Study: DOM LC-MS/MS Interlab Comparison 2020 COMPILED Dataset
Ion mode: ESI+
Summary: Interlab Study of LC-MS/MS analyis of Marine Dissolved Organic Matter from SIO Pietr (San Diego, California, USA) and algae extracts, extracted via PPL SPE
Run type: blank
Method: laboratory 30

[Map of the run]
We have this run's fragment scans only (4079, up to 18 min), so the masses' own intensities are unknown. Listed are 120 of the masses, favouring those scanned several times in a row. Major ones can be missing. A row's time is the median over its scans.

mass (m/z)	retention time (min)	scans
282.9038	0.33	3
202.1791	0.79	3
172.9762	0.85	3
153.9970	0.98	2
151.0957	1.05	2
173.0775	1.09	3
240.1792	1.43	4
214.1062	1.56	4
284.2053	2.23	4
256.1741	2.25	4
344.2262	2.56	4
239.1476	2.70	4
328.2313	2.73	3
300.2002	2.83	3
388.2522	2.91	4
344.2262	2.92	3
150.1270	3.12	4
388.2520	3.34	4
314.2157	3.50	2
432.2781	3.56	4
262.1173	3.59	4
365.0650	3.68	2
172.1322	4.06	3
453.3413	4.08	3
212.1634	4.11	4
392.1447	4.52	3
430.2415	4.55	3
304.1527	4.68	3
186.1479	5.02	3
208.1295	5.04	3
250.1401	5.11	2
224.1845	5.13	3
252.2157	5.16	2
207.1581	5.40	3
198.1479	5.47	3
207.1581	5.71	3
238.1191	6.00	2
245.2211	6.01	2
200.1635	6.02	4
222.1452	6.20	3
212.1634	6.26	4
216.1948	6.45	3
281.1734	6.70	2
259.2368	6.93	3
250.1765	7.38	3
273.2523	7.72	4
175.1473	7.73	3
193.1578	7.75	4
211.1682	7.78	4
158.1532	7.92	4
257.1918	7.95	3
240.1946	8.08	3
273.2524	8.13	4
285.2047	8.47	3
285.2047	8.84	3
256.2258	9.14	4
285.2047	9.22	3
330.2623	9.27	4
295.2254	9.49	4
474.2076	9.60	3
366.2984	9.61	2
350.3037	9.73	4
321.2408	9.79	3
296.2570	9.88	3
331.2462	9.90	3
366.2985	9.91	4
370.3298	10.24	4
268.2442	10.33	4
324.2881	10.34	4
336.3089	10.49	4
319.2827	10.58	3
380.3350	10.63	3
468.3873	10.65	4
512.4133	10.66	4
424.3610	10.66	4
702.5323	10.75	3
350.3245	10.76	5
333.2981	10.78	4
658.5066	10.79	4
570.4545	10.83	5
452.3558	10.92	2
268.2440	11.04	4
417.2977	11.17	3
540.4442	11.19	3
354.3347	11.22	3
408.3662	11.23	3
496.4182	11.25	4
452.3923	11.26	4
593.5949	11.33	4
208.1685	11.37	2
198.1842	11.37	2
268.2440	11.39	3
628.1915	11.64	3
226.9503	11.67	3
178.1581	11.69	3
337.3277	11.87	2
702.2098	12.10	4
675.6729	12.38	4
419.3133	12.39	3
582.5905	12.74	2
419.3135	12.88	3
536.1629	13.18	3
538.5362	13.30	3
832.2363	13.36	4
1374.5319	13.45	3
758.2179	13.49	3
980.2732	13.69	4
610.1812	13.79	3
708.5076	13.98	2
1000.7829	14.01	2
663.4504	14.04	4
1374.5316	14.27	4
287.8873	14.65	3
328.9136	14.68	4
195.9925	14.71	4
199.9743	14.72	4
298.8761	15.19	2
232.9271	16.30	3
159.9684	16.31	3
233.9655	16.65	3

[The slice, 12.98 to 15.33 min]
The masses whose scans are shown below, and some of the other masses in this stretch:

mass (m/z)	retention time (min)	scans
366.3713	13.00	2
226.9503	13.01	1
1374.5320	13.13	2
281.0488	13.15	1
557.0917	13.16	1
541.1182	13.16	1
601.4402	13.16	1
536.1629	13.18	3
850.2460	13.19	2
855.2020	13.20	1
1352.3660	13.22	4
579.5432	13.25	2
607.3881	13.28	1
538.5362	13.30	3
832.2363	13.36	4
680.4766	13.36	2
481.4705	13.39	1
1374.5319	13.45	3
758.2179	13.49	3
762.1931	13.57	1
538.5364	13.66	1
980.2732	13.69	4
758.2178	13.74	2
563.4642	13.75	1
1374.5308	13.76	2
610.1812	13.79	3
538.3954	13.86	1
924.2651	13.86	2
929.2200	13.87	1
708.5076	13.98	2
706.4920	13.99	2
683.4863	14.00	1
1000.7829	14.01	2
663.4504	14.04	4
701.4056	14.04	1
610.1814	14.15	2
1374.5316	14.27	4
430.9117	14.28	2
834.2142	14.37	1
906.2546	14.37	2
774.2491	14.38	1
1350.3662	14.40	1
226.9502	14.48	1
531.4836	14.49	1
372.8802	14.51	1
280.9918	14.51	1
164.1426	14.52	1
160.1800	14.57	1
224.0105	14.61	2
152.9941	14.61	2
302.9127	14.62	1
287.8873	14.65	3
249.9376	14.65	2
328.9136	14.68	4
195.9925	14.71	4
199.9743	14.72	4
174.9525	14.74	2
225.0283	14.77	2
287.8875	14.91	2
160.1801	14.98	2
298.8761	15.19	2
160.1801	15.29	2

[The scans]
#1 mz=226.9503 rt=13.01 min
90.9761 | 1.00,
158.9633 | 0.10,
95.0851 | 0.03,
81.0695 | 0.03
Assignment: Likely salt cluster ion.

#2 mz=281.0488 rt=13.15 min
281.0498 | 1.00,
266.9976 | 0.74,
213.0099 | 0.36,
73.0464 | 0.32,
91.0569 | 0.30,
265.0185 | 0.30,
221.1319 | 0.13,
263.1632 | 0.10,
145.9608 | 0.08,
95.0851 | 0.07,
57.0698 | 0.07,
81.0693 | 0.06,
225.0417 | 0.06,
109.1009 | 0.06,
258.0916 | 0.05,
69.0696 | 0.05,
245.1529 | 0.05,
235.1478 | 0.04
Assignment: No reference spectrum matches. Formula: undetermined. Small ions: 95.0851 C7H11+, 81.0693 C6H9+, 69.0696 C5H9+, 57.0698 C4H9+.

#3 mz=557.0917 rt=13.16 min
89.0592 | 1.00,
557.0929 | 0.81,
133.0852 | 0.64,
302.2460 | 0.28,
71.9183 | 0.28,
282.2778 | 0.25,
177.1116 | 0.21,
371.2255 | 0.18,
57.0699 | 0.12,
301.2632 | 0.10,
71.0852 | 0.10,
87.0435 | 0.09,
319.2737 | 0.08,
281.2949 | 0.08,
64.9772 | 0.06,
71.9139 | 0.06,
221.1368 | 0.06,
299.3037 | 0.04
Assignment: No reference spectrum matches. Formula: undetermined. Small ions: 133.0852 C6H13O3+, 89.0592 C4H9O2+, 87.0435 C4H7O2+, 71.0852 C5H11+, 57.0699 C4H9+. Commonly read as 133.0852 (polyethylene glycol unit), 89.0592 (polyethylene glycol unit), though other structures fit.

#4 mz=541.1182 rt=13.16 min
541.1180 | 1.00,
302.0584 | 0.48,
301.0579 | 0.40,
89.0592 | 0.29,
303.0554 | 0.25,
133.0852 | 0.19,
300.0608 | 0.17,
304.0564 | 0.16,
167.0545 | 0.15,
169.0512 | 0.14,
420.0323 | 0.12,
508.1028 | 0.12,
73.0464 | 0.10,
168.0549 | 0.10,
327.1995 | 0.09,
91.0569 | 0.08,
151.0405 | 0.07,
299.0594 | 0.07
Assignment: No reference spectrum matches. Formula: undetermined. Small ions: 168.0549 C10H6N3+, 133.0852 C6H13O3+, 89.0592 C4H9O2+. Commonly read as 133.0852 (polyethylene glycol unit), 89.0592 (polyethylene glycol unit), though other structures fit.

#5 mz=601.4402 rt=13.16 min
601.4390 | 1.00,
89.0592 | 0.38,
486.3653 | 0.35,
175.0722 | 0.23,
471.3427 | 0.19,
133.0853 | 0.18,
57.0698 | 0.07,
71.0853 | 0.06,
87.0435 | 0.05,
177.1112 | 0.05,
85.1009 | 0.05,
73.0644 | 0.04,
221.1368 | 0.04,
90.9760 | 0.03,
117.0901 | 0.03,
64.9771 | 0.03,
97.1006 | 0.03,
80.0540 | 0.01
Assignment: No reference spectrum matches. Formula: undetermined. Small ions: 133.0853 C6H13O3+, 117.0901 C6H13O2+, 97.1006 C7H13+, 89.0592 C4H9O2+, 87.0435 C4H7O2+, 85.1009 C6H13+, 73.0644 C4H9O+, 71.0853 C5H11+, 57.0698 C4H9+. Commonly read as 133.0853 (polyethylene glycol unit), 89.0592 (polyethylene glycol unit), though other structures fit.

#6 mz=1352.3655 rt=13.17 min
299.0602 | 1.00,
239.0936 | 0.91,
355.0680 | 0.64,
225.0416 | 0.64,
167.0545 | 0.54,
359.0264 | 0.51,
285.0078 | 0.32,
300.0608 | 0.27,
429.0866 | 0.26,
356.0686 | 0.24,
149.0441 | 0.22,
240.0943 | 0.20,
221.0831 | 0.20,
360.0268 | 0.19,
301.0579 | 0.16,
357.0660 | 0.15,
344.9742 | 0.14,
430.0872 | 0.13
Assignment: Likely siloxane background ion.

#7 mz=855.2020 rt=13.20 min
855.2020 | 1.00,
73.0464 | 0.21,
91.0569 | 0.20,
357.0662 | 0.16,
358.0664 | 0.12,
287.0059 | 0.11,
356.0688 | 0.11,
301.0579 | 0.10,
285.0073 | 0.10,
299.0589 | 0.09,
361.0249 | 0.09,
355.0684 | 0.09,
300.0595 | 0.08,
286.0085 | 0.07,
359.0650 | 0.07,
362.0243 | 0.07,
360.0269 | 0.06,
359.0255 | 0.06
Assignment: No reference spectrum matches. Formula: undetermined.

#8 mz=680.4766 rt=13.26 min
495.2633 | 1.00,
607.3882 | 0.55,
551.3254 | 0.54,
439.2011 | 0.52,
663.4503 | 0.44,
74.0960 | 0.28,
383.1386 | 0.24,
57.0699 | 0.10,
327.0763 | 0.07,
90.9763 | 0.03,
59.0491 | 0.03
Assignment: Ion formula C42H67NO4P+; adduct and structure open. Class: Organic phosphoric acids and derivatives.
Peak assignments: 57.0699: C4H9+; 327.0763: C18H16O4P+; 383.1386: C22H24O4P+; 439.2011: C26H32O4P+; 495.2633: C30H40O4P+ (C12H27N lost); 551.3254: C34H48O4P+ (C8H19N lost); 607.3882: C38H56O4P+ (C4H11N lost); 663.4503: C42H64O4P+ (NH3 lost)

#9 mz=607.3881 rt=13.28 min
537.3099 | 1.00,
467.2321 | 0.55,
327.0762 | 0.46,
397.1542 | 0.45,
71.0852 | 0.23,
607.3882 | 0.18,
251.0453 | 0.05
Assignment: Likely formula C38H55O4P ([M+H]+, ion C38H56O4P+). Class: Organic phosphoric acids and derivatives.
Structure candidates for C38H55O4P [M+H]+, most likely first: CCC(C)(C)c1ccc(OP(=O)(Oc2ccccc2)Oc2ccc(C(C)(C)CC)cc2C(C)(C)CC)c(C(C)(C)CC)c1 (in silico): 0.11; CCC(C)(C)c1ccc(OP(=O)(Oc2ccc(C(C)(C)CC)cc2)Oc2ccc(C(C)(C)CC)cc2C(C)(C)CC)cc1 (in silico): 0.05; something else: 0.84
Peak assignments: 71.0852: C5H11+; 251.0453: C12H12O4P+; 327.0762: C18H16O4P+; 397.1542: C23H26O4P+; 467.2321: C28H36O4P+ (C10H20 lost); 537.3099: C33H46O4P+ (C5H10 lost); 607.3882: C38H56O4P+ precursor

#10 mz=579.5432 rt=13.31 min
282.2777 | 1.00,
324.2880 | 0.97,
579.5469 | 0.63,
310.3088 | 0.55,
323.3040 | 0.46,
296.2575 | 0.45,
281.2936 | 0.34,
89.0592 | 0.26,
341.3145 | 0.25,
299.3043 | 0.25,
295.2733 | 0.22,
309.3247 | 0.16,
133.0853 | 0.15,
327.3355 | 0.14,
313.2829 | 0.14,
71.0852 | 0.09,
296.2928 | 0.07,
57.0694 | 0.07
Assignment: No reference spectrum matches. Formula: undetermined. Small ions: 133.0853 C6H13O3+, 89.0592 C4H9O2+, 71.0852 C5H11+, 57.0694 C4H9+. Commonly read as 133.0853 (polyethylene glycol unit), 89.0592 (polyethylene glycol unit), though other structures fit.

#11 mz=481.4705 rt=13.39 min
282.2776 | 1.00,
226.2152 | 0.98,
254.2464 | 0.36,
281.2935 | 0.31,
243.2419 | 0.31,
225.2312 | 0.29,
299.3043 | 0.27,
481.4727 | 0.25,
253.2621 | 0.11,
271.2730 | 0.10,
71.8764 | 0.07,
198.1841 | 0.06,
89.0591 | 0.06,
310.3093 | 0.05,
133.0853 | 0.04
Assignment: Likely formula C30H60N2O2 ([M+H]+, ion C30H61N2O2+).
Structure candidates for C30H60N2O2 [M+H]+, most likely first: CCCCCCCCCCCCCCCC(=O)NCCNC(=O)CCCCCCCCCCC (in silico): 0.20; N-[2-(tetradecanoylamino)ethyl]tetradecanamide, CCCCCCCCCCCCCC(=O)NCCNC(=O)CCCCCCCCCCCCC: 0.09; something else: 0.71
Peak assignments: 198.1841: C12H24NO+; 225.2312: C14H29N2+; 226.2152: C14H28NO+; 243.2419: C14H31N2O+; 253.2621: C16H33N2+; 254.2464: C16H32NO+; 271.2730: C16H35N2O+; 281.2935: C18H37N2+; 282.2776: C18H36NO+ (C12H25NO lost); 299.3043: C18H39N2O+ (C12H22O lost); 310.3093: C20H40NO+ (C10H21NO lost); 481.4727: C30H61N2O2+ precursor

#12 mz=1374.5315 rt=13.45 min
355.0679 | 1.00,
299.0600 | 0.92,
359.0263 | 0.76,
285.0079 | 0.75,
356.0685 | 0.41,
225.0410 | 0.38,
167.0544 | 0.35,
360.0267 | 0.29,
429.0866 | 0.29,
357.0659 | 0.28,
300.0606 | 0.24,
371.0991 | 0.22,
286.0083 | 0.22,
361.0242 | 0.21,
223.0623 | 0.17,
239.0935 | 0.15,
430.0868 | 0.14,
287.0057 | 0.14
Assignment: Likely siloxane background ion.

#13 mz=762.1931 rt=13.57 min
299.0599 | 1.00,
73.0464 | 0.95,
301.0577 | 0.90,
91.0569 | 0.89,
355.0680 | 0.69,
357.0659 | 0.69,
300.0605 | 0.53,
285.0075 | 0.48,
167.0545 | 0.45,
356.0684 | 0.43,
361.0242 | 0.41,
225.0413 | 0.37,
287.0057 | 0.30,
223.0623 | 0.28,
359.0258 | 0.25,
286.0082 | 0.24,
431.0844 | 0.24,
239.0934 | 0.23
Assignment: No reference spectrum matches. Formula: undetermined.

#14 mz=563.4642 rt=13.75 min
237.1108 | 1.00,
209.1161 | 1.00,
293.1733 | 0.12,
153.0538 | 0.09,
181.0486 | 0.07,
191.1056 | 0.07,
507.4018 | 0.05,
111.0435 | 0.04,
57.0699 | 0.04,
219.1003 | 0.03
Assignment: Likely formula C35H62O5 ([M+H]+, ion C35H63O5+).
Peak assignments: 57.0699: C4H9+; 111.0435: C6H7O2+; 153.0538: C8H9O3+; 181.0486: C9H9O4+; 191.1056: C12H15O2+; 209.1161: C12H17O3+; 237.1108: C13H17O4+; 293.1733: C17H25O4+; 507.4018: C31H55O5+ (C4H8 lost)

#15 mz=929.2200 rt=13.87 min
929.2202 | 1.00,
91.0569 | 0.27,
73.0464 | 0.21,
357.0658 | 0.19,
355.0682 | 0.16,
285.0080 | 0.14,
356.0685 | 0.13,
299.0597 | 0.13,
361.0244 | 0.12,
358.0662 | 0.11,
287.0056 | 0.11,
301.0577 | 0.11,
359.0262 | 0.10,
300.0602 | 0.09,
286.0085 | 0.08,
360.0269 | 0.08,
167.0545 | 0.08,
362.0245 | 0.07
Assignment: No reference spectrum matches. Formula: undetermined.

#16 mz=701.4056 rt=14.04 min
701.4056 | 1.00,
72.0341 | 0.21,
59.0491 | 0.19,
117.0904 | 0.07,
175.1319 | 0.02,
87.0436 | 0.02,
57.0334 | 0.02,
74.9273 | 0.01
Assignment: Tentative composition C42H63KO4P+. This ion alone may not settle the call.

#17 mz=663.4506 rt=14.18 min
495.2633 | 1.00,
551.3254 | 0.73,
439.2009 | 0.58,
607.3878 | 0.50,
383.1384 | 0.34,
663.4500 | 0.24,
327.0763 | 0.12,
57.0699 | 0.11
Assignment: C42H63O4P, seen as [M+H]+. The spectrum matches Tris(2,4-di-tert-butylphenyl)phosphate, c1(C(C)(C)C)ccc(OP(=O)(Oc2ccc(C(C)(C)C)cc2C(C)(C)C)Oc2ccc(C(C)(C)C)cc2C(C)(C)C)c(C(C)(C)C)c1 (MSI level 2).
Peak assignments: 383.1384: C22H24O4P+; 439.2009: C26H32O4P+; 495.2633: C30H40O4P+ (C12H24 lost); 551.3254: C34H48O4P+ (C8H16 lost); 607.3878: C38H56O4P+ (C4H8 lost); 663.4500: C42H64O4P+ precursor

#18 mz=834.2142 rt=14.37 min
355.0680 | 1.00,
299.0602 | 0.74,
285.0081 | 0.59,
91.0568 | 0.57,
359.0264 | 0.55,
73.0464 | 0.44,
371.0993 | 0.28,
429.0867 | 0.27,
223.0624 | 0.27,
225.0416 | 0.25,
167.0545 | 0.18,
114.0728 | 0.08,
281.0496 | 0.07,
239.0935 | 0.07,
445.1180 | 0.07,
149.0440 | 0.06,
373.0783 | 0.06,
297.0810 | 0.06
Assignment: Likely siloxane background ion.

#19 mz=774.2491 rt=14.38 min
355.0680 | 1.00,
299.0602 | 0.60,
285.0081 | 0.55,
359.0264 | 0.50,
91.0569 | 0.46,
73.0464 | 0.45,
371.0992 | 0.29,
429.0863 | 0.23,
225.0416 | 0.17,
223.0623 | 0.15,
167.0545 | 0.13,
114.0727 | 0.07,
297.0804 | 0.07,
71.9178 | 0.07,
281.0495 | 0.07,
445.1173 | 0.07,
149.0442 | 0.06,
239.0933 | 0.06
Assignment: Likely siloxane background ion.

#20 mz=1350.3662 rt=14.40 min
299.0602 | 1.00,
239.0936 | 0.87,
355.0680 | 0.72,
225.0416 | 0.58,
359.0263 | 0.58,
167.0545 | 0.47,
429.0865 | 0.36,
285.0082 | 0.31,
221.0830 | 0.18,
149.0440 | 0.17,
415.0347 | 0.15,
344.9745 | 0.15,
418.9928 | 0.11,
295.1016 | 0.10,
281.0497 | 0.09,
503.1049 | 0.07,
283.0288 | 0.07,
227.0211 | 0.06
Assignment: Likely siloxane background ion.

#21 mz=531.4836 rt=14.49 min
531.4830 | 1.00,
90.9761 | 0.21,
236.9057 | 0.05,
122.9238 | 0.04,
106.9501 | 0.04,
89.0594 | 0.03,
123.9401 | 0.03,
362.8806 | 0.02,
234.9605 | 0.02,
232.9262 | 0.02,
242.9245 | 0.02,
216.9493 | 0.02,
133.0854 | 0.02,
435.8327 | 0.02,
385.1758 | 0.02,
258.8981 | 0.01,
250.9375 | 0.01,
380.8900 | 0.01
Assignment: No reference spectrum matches. Formula: undetermined. Small ions: 133.0854 C6H13O3+, 89.0594 C4H9O2+. Commonly read as 89.0594 (polyethylene glycol unit), though other structures fit.

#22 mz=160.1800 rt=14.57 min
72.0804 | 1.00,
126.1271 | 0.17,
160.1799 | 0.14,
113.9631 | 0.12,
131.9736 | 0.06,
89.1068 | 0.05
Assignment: Ion formula C8H22N3+; adduct and structure open. Class: Organonitrogen compounds.
Peak assignments: 72.0804: C4H10N+ (C4H12N2 lost); 89.1068: C4H13N2+ (C4H9N lost); 160.1799: C8H22N3+ precursor

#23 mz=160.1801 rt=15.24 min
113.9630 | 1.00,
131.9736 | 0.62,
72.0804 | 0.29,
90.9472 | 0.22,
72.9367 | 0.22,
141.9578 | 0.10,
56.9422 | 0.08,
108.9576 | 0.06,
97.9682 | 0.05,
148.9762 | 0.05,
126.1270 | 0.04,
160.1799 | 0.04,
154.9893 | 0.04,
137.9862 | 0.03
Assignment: Tentative composition C8H22N3+. This spectrum alone may not be enough to confirm it. Some main peaks are unassigned, so the spectrum may be mixed.

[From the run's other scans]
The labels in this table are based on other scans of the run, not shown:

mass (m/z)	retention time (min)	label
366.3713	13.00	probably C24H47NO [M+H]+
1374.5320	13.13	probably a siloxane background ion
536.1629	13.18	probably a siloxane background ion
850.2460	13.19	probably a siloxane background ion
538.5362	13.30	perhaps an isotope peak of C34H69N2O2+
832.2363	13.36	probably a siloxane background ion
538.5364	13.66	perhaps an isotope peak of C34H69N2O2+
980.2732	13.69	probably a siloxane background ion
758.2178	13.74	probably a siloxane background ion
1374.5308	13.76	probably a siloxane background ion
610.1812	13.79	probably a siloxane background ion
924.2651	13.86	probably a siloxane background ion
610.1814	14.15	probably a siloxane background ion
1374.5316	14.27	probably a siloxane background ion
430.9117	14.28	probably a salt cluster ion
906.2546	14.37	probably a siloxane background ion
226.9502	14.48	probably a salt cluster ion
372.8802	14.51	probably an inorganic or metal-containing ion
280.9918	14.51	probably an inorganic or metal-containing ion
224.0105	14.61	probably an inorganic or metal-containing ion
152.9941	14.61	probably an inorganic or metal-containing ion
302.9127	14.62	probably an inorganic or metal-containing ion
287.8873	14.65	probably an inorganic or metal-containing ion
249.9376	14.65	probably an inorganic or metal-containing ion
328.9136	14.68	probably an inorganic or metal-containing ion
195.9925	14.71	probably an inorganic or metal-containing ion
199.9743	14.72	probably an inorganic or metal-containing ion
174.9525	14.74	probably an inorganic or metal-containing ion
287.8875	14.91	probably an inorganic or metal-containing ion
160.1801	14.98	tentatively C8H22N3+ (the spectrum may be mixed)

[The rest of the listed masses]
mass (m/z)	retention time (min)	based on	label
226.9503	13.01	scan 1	probably a salt cluster ion
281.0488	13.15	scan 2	not assigned
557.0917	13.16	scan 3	not assigned
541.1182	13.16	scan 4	not assigned
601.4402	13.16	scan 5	not assigned
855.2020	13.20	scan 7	not assigned
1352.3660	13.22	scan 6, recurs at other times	probably a siloxane background ion (perhaps background, or a peak's tail)
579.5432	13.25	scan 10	not assigned
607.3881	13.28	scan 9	probably C38H55O4P [M+H]+
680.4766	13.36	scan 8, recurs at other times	C42H67NO4P+ (perhaps background, or a peak's tail)
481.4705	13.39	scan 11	probably C30H60N2O2 [M+H]+
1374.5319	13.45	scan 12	probably a siloxane background ion
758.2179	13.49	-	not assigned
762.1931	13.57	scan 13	not assigned
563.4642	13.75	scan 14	probably C35H62O5 [M+H]+
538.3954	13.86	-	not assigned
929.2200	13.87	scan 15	not assigned
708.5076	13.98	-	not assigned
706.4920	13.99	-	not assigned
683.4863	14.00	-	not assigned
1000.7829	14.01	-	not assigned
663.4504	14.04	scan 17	putatively Tris(2,4-di-tert-butylphenyl)phosphate, C42H63O4P [M+H]+, usually a lab contaminant
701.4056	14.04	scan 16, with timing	probably [M+K]+ of the molecule that gives 663.4504 (putatively Tris(2,4-di-tert-butylphenyl)phosphate), usually a lab contaminant
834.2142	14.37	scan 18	probably a siloxane background ion
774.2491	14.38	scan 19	probably a siloxane background ion
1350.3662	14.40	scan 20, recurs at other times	probably a siloxane background ion (perhaps background, or a peak's tail)
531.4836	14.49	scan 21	not assigned
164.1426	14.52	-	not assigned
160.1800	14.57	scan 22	C8H22N3+
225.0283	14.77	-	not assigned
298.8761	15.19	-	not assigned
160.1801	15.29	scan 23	tentatively C8H22N3+ (the spectrum may be mixed)

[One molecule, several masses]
- At 14.04 min, 2 masses probably come from one molecule, putatively Tris(2,4-di-tert-butylphenyl)phosphate (C42H63O4P), usually a lab contaminant: 663.4504 [M+H]+ and 701.4056 [M+K]+.